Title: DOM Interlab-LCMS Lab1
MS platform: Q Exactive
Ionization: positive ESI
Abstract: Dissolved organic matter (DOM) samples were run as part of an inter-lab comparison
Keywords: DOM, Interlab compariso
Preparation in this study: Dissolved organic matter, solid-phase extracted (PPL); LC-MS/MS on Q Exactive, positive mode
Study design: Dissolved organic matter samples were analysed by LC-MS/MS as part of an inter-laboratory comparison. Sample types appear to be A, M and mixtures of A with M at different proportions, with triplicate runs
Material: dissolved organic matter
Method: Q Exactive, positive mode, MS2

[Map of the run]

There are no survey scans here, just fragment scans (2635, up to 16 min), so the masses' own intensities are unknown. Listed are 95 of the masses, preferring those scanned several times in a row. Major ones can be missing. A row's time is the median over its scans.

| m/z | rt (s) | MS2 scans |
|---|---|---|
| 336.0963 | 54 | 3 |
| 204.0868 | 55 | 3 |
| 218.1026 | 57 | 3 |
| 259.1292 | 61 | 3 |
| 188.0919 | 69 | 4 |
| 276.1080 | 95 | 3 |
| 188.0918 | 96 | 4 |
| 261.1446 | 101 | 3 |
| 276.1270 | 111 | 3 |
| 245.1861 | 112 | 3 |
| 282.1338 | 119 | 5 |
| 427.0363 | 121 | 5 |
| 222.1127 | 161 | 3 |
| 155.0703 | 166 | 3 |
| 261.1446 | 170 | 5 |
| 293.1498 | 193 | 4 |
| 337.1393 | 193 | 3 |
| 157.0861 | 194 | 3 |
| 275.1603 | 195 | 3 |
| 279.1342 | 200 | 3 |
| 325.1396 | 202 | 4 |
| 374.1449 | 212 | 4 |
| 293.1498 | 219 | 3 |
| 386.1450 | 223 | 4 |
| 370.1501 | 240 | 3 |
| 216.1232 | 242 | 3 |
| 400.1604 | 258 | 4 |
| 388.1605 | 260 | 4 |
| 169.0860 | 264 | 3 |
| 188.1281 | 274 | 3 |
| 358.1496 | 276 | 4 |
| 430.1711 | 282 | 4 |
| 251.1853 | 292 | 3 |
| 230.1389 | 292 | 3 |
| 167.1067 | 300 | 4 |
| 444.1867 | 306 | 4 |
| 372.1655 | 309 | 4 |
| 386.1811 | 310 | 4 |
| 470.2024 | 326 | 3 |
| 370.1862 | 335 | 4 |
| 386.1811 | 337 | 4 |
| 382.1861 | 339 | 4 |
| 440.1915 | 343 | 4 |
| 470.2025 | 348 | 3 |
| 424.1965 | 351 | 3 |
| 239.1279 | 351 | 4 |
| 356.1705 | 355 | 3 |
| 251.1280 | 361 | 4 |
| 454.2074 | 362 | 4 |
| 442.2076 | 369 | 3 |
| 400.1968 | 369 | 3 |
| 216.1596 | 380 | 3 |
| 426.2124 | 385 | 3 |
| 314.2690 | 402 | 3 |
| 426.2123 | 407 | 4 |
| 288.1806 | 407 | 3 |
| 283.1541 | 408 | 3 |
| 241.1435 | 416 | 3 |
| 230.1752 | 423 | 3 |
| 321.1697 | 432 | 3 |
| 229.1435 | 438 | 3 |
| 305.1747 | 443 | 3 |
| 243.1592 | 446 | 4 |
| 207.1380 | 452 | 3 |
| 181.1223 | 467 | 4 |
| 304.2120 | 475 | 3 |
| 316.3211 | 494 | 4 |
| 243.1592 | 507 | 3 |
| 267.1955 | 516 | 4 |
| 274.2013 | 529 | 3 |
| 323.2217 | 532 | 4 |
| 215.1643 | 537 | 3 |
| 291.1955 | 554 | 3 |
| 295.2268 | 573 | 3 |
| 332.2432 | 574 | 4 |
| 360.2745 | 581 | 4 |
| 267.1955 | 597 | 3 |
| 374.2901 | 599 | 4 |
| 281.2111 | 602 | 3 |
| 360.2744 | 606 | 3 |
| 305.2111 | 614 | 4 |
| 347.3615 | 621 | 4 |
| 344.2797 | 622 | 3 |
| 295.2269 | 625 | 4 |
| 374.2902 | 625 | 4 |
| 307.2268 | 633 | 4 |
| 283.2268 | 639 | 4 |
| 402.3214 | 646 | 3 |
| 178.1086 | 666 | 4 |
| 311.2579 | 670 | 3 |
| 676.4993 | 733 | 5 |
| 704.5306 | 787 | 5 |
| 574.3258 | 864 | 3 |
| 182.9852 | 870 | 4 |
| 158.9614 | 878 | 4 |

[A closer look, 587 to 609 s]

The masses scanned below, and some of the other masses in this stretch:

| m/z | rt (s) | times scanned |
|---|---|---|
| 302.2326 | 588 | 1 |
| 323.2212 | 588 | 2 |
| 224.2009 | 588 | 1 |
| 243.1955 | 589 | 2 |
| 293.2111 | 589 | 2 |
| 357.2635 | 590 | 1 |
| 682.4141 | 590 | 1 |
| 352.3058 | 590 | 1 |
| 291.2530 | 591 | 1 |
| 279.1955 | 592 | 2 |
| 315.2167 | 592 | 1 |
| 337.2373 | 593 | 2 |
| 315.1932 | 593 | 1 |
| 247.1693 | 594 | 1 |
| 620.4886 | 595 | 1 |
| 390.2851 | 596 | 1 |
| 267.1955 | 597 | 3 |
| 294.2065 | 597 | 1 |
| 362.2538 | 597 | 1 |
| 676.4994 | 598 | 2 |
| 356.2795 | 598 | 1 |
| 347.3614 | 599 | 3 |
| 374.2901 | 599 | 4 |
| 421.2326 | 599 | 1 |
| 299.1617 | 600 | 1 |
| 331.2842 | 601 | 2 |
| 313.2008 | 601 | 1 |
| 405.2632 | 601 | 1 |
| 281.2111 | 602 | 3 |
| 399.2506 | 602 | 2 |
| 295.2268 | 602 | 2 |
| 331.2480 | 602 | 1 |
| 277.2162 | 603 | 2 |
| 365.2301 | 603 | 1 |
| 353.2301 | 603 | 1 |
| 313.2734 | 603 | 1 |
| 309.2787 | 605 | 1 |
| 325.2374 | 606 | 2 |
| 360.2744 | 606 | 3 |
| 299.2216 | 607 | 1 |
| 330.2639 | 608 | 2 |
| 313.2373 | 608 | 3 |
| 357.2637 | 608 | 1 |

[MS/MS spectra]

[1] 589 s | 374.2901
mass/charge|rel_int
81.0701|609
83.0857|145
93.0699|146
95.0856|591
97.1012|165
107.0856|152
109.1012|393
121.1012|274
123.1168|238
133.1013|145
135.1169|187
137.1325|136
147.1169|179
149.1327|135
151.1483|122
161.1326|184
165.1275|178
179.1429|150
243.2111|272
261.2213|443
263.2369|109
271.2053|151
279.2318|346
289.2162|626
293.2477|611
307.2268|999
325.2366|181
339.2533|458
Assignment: The ion is C20H40NO5+.
Assigned peaks:
- 81.0701: C6H9+
- 83.0857: C6H11+
- 93.0699: C7H9+
- 95.0856: C7H11+
- 97.1012: C7H13+
- 107.0856: C8H11+
- 109.1012: C8H13+
- 123.1168: C9H15+
- 133.1013: C10H13+
- 135.1169: C10H15+
- 137.1325: C10H17+
- 147.1169: C11H15+
- 149.1327: C11H17+
- 151.1483: C11H19+
- 161.1326: C12H17+
- 165.1275: C11H17O+
- 179.1429: C12H19O+
- 243.2111: C18H27+
- 261.2213: C18H29O+
- 263.2369: C18H31O+
- 271.2053: C19H27O+
- 279.2318: C18H31O2+
- 289.2162: C19H29O2+
- 293.2477: C19H33O2+
- 307.2268: C19H31O3+
- 339.2533: C20H35O4+

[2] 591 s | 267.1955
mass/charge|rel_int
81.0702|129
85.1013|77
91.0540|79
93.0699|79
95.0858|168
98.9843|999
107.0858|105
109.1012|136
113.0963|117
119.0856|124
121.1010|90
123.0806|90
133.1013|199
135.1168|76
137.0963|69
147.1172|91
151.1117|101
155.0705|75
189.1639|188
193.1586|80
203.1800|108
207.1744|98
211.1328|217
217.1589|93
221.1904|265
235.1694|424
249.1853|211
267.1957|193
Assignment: The ion is C16H27O3+.
Assigned peaks:
- 81.0702: C6H9+
- 85.1013: C6H13+
- 91.0540: C7H7+
- 93.0699: C7H9+
- 95.0858: C7H11+
- 107.0858: C8H11+
- 109.1012: C8H13+
- 113.0963: C7H13O+
- 119.0856: C9H11+
- 123.0806: C8H11O+
- 133.1013: C10H13+
- 135.1168: C10H15+
- 137.0963: C9H13O+
- 147.1172: C11H15+
- 151.1117: C10H15O+
- 155.0705: C8H11O3+
- 189.1639: C14H21+
- 193.1586: C13H21O+
- 203.1800: C15H23+
- 207.1744: C14H23O+
- 211.1328: C12H19O3+
- 217.1589: C15H21O+
- 221.1904: C15H25O+
- 235.1694: C15H23O2+
- 249.1853: C16H25O2+
- 267.1957: C16H27O3+ (precursor)

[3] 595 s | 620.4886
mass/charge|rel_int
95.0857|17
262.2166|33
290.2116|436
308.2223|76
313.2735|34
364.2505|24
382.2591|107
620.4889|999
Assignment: Tentative composition C37H66NO6+.
Assigned peaks:
- 262.2166: C17H28NO+
- 290.2116: C18H28NO2+
- 308.2223: C18H30NO3+
- 313.2735: C19H37O3+
- 382.2591: C21H36NO5+
- 620.4889: C37H66NO6+ (precursor)

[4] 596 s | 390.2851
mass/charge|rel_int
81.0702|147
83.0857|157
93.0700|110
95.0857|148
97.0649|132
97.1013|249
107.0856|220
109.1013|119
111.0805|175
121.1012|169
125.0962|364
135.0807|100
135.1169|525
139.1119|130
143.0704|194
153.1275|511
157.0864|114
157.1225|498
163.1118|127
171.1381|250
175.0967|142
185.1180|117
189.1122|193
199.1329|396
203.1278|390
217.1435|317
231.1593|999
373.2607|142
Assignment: Ion C20H40NO6+, likely [M+NH4]+ of C20H36O6; structure open.
Assigned peaks:
- 81.0702: C6H9+
- 83.0857: C6H11+
- 93.0700: C7H9+
- 95.0857: C7H11+
- 97.0649: C6H9O+
- 97.1013: C7H13+
- 107.0856: C8H11+
- 109.1013: C8H13+
- 111.0805: C7H11O+
- 125.0962: C8H13O+
- 135.0807: C9H11O+
- 135.1169: C10H15+
- 139.1119: C9H15O+
- 143.0704: C7H11O3+
- 153.1275: C10H17O+
- 157.0864: C8H13O3+
- 157.1225: C9H17O2+
- 163.1118: C11H15O+
- 171.1381: C10H19O2+
- 175.0967: C8H15O4+
- 185.1180: C10H17O3+
- 189.1122: C9H17O4+
- 199.1329: C11H19O3+
- 203.1278: C10H19O4+
- 217.1435: C11H21O4+
- 231.1593: C12H23O4+

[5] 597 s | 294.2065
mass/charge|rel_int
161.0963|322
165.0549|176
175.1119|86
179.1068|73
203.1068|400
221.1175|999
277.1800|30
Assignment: The ion is C17H28NO3+. Class: Benzene and substituted derivatives.
Assigned peaks:
- 161.0963: C11H13O+
- 165.0549: C9H9O3+
- 175.1119: C12H15O+
- 179.1068: C11H15O2+
- 221.1175: C13H17O3+

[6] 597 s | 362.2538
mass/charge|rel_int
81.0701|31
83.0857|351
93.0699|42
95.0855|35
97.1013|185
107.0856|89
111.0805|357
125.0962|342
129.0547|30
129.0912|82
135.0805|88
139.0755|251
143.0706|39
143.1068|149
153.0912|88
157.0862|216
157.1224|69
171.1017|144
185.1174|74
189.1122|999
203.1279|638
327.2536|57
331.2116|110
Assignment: The ion is C18H36NO6+. Class: Fatty Acyls.
Assigned peaks:
- 83.0857: C6H11+
- 93.0699: C7H9+
- 97.1013: C7H13+
- 107.0856: C8H11+
- 111.0805: C7H11O+
- 125.0962: C8H13O+
- 129.0912: C7H13O2+
- 135.0805: C9H11O+
- 139.0755: C8H11O2+
- 143.1068: C8H15O2+
- 153.0912: C9H13O2+
- 157.0862: C8H13O3+
- 157.1224: C9H17O2+
- 171.1017: C9H15O3+
- 185.1174: C10H17O3+
- 189.1122: C9H17O4+
- 203.1279: C10H19O4+
- 331.2116: C17H31O6+

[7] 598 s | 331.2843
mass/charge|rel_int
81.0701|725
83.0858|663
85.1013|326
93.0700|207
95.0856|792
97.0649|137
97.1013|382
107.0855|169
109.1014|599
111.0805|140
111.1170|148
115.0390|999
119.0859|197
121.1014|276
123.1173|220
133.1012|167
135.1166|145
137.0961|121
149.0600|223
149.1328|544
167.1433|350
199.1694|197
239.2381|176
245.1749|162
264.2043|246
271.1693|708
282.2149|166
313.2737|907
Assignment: Ion C19H39O4+, likely [M+H]+ of C19H38O4; structure open.
Assigned peaks:
- 81.0701: C6H9+
- 83.0858: C6H11+
- 85.1013: C6H13+
- 93.0700: C7H9+
- 95.0856: C7H11+
- 97.0649: C6H9O+
- 97.1013: C7H13+
- 107.0855: C8H11+
- 109.1014: C8H13+
- 111.0805: C7H11O+
- 111.1170: C8H15+
- 115.0390: C5H7O3+
- 119.0859: C9H11+
- 123.1173: C9H15+
- 133.1012: C10H13+
- 135.1166: C10H15+
- 137.0961: C9H13O+
- 149.1328: C11H17+
- 167.1433: C11H19O+
- 199.1694: C12H23O2+
- 239.2381: C16H31O+
- 245.1749: C13H25O4+
- 313.2737: C19H37O3+

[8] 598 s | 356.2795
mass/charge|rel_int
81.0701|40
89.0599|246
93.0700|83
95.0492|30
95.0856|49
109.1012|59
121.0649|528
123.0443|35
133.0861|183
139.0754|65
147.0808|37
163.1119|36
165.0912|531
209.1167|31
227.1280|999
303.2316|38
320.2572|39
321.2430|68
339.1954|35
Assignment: Ion C20H38NO4+, likely [M+NH4]+ of C20H34O4; structure open.
Ranked candidates for C20H34O4 [M+NH4]+:
- 0.49 CC(C)(C)CC(C)(C)c1ccc(OCCOCCOCCO)cc1
- 0.51 none of these
Assigned peaks:
- 81.0701: C6H9+
- 93.0700: C7H9+
- 95.0856: C7H11+
- 109.1012: C8H13+
- 121.0649: C8H9O+
- 139.0754: C8H11O2+
- 165.0912: C10H13O2+
- 227.1280: C12H19O4+
- 321.2430: C20H33O3+

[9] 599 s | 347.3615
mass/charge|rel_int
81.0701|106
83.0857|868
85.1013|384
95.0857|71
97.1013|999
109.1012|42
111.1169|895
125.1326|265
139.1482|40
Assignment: Fragments with one fitting formula: 125.1326 C9H17+, 111.1169 C8H15+, 97.1013 C7H13+, 95.0857 C7H11+, 85.1013 C6H13+, 83.0857 C6H11+, 81.0701 C6H9+.

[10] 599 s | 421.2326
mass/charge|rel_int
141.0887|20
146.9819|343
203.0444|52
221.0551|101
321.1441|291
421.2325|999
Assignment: Ion C18H39NaO7P+, likely [M+Na]+ of C18H39O7P; structure open. Class: Organic phosphoric acids and derivatives.
Ranked candidates for C18H39O7P [M+Na]+:
- 0.17 Tri(butoxyethyl)phosphate, CCCCOCCOP(=O)(OCCOCCCC)OCCOCCCC
- 0.83 none of these
Assigned peaks:
- 141.0887: C6H14NaO2+
- 146.9819: C2H5NaO4P+
- 203.0444: C6H13NaO4P+
- 221.0551: C6H15NaO5P+
- 321.1441: C12H27NaO6P+
- 421.2325: C18H39NaO7P+ (precursor)

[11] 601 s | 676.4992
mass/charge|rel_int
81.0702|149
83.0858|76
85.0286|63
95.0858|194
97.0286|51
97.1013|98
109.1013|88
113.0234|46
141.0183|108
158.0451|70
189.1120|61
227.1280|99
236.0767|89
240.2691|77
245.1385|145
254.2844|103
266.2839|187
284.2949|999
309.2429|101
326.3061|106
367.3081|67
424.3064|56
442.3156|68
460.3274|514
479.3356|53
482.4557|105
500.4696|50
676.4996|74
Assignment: Ion C36H70NO10+, likely [M+H]+ of C36H69NO10; structure open.
Assigned peaks:
- 81.0702: C6H9+
- 83.0858: C6H11+
- 85.0286: C4H5O2+
- 95.0858: C7H11+
- 97.0286: C5H5O2+
- 97.1013: C7H13+
- 109.1013: C8H13+
- 113.0234: C5H5O3+
- 141.0183: C6H5O4+
- 158.0451: C6H8NO4+
- 189.1120: C9H17O4+
- 227.1280: C12H19O4+
- 236.0767: C8H14NO7+
- 240.2691: C16H34N+
- 245.1385: C12H21O5+
- 254.2844: C17H36N+
- 266.2839: C18H36N+
- 284.2949: C18H38NO+
- 309.2429: C19H33O3+
- 326.3061: C20H40NO2+
- 442.3156: C24H44NO6+
- 460.3274: C24H46NO7+
- 676.4996: C36H70NO10+ (precursor)

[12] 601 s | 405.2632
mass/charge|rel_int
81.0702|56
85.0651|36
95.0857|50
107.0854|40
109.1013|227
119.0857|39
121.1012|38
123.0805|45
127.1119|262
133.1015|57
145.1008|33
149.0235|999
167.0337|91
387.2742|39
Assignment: Ion C24H37O5+, likely [M+H]+ of C24H36O5; structure open. Class: Benzene and substituted derivatives.
Ranked candidates for C24H36O5 [M+H]+:
- 0.07 2-O-octanoyl 1-O-octyl benzene-1,2-dicarboxylate, CCCCCCCCOC(=O)c1ccccc1C(=O)OC(=O)CCCCCCC
- 0.05 CCCCC(CC)COC(=O)c1ccccc1C(=O)OCC(CC)CCC(C)=O (in silico)
- 0.03 CCCCCCCCOC(=O)c1ccccc1C(=O)OCCCCCCCC=O (in silico)
- 0.85 none of these
Assigned peaks:
- 81.0702: C6H9+
- 95.0857: C7H11+
- 107.0854: C8H11+
- 109.1013: C8H13+
- 123.0805: C8H11O+
- 127.1119: C8H15O+
- 133.1015: C10H13+
- 149.0235: C8H5O3+
- 167.0337: C8H7O4+

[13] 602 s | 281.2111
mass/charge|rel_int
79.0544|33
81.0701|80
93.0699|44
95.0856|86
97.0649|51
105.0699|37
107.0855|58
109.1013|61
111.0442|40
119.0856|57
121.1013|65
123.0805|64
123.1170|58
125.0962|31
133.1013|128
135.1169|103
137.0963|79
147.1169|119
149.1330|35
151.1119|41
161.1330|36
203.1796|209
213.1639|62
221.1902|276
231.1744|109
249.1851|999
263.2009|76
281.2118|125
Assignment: The ion is C17H29O3+.
Assigned peaks:
- 81.0701: C6H9+
- 93.0699: C7H9+
- 95.0856: C7H11+
- 97.0649: C6H9O+
- 107.0855: C8H11+
- 109.1013: C8H13+
- 119.0856: C9H11+
- 123.0805: C8H11O+
- 123.1170: C9H15+
- 133.1013: C10H13+
- 135.1169: C10H15+
- 137.0963: C9H13O+
- 147.1169: C11H15+
- 151.1119: C10H15O+
- 203.1796: C15H23+
- 213.1639: C16H21+
- 221.1902: C15H25O+
- 231.1744: C16H23O+
- 249.1851: C16H25O2+
- 263.2009: C17H27O2+
- 281.2118: C17H29O3+ (precursor)

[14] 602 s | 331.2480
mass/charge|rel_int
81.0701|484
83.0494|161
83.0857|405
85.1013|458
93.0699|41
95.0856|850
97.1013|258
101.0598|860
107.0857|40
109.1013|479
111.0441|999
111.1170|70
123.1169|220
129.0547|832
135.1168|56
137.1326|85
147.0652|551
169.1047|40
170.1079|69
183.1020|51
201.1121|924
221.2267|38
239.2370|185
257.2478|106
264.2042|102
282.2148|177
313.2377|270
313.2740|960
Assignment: Ion C18H35O5+, likely [M+H]+ of C18H34O5; structure open.
Assigned peaks:
- 81.0701: C6H9+
- 83.0494: C5H7O+
- 83.0857: C6H11+
- 85.1013: C6H13+
- 93.0699: C7H9+
- 95.0856: C7H11+
- 97.1013: C7H13+
- 101.0598: C5H9O2+
- 107.0857: C8H11+
- 109.1013: C8H13+
- 111.0441: C6H7O2+
- 111.1170: C8H15+
- 123.1169: C9H15+
- 129.0547: C6H9O3+
- 135.1168: C10H15+
- 137.1326: C10H17+
- 147.0652: C6H11O4+
- 201.1121: C10H17O4+
- 239.2370: C16H31O+
- 257.2478: C16H33O2+
- 313.2377: C18H33O4+

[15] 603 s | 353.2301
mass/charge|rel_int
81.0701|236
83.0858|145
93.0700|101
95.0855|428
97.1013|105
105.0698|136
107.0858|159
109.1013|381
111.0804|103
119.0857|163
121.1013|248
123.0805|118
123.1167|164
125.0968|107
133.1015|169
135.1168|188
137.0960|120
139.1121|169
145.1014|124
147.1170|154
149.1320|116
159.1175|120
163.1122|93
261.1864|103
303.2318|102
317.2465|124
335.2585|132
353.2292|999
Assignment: Appears at about the same time as scan 14, and together they fit one molecule, C18H34O5, as [M+H]+ there and [M+Na]+ here. The ion is then C18H34NaO5+.
Assigned peaks:
- 81.0701: C6H9+
- 83.0858: C6H11+
- 93.0700: C7H9+
- 95.0855: C7H11+
- 97.1013: C7H13+
- 105.0698: C8H9+
- 107.0858: C8H11+
- 109.1013: C8H13+
- 111.0804: C7H11O+
- 119.0857: C9H11+
- 123.0805: C8H11O+
- 123.1167: C9H15+
- 125.0968: C8H13O+
- 133.1015: C10H13+
- 135.1168: C10H15+
- 137.0960: C9H13O+
- 139.1121: C9H15O+
- 145.1014: C11H13+
- 147.1170: C11H15+
- 149.1320: C11H17+
- 159.1175: C12H15+
- 163.1122: C11H15O+
- 353.2292: C18H34NaO5+ (precursor)

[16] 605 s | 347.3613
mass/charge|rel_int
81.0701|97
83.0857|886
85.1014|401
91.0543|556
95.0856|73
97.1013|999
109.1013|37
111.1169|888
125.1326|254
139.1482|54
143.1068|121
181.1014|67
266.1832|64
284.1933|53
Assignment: Fragments with one fitting formula: 143.1068 C8H15O2+, 139.1482 C10H19+, 125.1326 C9H17+, 111.1169 C8H15+, 97.1013 C7H13+, 95.0856 C7H11+, 91.0543 C7H7+, 85.1014 C6H13+, 83.0857 C6H11+, 81.0701 C6H9+. Often a marker: 91.0543 (benzyl or tropylium); isomers are possible.

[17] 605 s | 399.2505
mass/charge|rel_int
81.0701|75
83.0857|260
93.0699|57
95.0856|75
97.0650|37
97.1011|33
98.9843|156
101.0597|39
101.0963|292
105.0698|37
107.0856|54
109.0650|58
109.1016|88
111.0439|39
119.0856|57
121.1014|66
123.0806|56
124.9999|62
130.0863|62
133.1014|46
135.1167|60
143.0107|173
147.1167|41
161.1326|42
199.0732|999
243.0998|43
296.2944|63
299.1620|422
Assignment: Appears at about the same time as scan 10, and together they fit one molecule, C18H39O7P, as [M+Na]+ there and [M+H]+ here. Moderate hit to Tri(butoxyethyl)phosphate, CCCCOCCOP(=O)(OCCOCCCC)OCCOCCCC; C18H39O7P as [M+H]+. The formula is firmer than the structure.
Assigned peaks:
- 83.0857: C6H11+
- 98.9843: H4O4P+
- 101.0963: C6H13O+
- 124.9999: C2H6O4P+
- 143.0107: C2H8O5P+
- 199.0732: C6H16O5P+
- 243.0998: C8H20O6P+
- 299.1620: C12H28O6P+

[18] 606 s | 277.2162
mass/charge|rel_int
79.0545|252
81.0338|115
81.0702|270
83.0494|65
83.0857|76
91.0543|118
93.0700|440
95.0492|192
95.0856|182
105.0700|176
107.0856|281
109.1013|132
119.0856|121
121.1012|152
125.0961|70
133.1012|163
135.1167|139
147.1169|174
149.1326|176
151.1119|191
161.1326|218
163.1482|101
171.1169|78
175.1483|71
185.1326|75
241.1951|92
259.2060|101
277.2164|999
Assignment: The ion is C18H29O2+. May be an in-source fragment.
Assigned peaks:
- 79.0545: C6H7+
- 81.0338: C5H5O+
- 81.0702: C6H9+
- 83.0494: C5H7O+
- 83.0857: C6H11+
- 91.0543: C7H7+
- 93.0700: C7H9+
- 95.0492: C6H7O+
- 95.0856: C7H11+
- 105.0700: C8H9+
- 107.0856: C8H11+
- 109.1013: C8H13+
- 119.0856: C9H11+
- 125.0961: C8H13O+
- 133.1012: C10H13+
- 135.1167: C10H15+
- 147.1169: C11H15+
- 149.1326: C11H17+
- 151.1119: C10H15O+
- 161.1326: C12H17+
- 163.1482: C12H19+
- 175.1483: C13H19+
- 241.1951: C18H25+
- 259.2060: C18H27O+
- 277.2164: C18H29O2+ (precursor)

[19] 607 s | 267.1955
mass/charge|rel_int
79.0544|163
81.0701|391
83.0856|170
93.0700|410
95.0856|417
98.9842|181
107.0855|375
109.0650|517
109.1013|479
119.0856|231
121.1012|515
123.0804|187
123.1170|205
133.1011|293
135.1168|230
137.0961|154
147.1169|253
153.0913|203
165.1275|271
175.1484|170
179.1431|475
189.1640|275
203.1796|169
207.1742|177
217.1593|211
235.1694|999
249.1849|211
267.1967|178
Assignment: The ion is C16H27O3+. May be an in-source fragment.
Assigned peaks:
- 79.0544: C6H7+
- 81.0701: C6H9+
- 83.0856: C6H11+
- 93.0700: C7H9+
- 95.0856: C7H11+
- 107.0855: C8H11+
- 109.0650: C7H9O+
- 109.1013: C8H13+
- 119.0856: C9H11+
- 123.0804: C8H11O+
- 123.1170: C9H15+
- 133.1011: C10H13+
- 135.1168: C10H15+
- 137.0961: C9H13O+
- 147.1169: C11H15+
- 153.0913: C9H13O2+
- 165.1275: C11H17O+
- 175.1484: C13H19+
- 179.1431: C12H19O+
- 189.1640: C14H21+
- 203.1796: C15H23+
- 207.1742: C14H23O+
- 217.1593: C15H21O+
- 235.1694: C15H23O2+
- 249.1849: C16H25O2+
- 267.1967: C16H27O3+ (precursor)

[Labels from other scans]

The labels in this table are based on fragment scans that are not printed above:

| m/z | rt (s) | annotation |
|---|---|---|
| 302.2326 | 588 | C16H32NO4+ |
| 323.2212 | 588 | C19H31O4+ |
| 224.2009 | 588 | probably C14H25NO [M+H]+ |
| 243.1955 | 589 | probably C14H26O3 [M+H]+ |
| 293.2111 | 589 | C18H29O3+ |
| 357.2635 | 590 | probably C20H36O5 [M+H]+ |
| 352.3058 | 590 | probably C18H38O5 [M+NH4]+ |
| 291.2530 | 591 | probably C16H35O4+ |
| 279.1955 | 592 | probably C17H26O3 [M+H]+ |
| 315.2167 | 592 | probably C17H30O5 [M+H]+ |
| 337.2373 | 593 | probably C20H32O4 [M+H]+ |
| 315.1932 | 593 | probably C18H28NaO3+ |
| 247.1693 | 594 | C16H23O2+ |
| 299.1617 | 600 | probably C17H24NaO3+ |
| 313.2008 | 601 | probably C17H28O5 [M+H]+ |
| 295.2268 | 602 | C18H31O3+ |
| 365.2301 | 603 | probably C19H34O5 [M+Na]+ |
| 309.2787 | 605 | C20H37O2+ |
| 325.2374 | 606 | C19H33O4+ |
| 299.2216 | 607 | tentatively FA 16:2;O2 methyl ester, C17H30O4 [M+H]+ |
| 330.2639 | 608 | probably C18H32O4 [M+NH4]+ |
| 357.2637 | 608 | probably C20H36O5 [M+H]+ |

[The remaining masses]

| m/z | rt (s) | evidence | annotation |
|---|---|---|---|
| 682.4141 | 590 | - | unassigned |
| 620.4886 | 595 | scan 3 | tentatively C37H66NO6+ |
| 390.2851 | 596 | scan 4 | probably C20H36O6 [M+NH4]+ |
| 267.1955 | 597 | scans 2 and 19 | C16H27O3+ |
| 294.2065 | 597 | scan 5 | C17H28NO3+ |
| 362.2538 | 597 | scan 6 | C18H36NO6+ |
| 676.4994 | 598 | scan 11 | probably C36H69NO10 [M+H]+ |
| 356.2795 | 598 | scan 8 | probably C20H34O4 [M+NH4]+ |
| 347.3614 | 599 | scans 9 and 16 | unassigned |
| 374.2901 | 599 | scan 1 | C20H40NO5+ |
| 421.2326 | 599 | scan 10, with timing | probably [M+Na]+ of the molecule that gives 399.2506 (tentatively Tri(butoxyethyl)phosphate or an isomer), usually a lab contaminant |
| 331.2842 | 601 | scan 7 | probably C19H38O4 [M+H]+ |
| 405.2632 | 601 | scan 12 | probably C24H36O5 [M+H]+ |
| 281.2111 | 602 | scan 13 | C17H29O3+ |
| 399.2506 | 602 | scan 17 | tentatively Tri(butoxyethyl)phosphate or an isomer, C18H39O7P [M+H]+, usually a lab contaminant |
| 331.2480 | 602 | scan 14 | probably C18H34O5 [M+H]+ |
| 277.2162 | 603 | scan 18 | C18H29O2+ |
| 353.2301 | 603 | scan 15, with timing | probably [M+Na]+ of the molecule that gives 331.2480 (C18H34O5) |
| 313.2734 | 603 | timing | probably [M+H-H2O]+ of the molecule that gives 331.2842 (C19H38O4) |
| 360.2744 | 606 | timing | probably [M+NH4]+ of the molecule that gives 365.2301 (C19H34O5) |
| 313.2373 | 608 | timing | probably [M+H]+ of the molecule that gives 330.2639 (C18H32O4) |

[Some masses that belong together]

- At 601 s, 2 masses probably come from one molecule, C19H38O4: 331.2842 [M+H]+ and 313.2734 [M+H-H2O]+.
- At 602 s, 2 masses probably come from one molecule, tentatively Tri(butoxyethyl)phosphate or an isomer (C18H39O7P), usually a lab contaminant: 399.2506 [M+H]+ and 421.2326 [M+Na]+.
- At 602 s, 2 masses probably come from one molecule, C18H34O5: 331.2480 [M+H]+ and 353.2301 [M+Na]+.
- At 603 s, 2 masses probably come from one molecule, C19H34O5: 365.2301 [M+Na]+ and 360.2744 [M+NH4]+.
- At 608 s, 2 masses probably come from one molecule, C18H32O4: 330.2639 [M+NH4]+ and 313.2373 [M+H]+.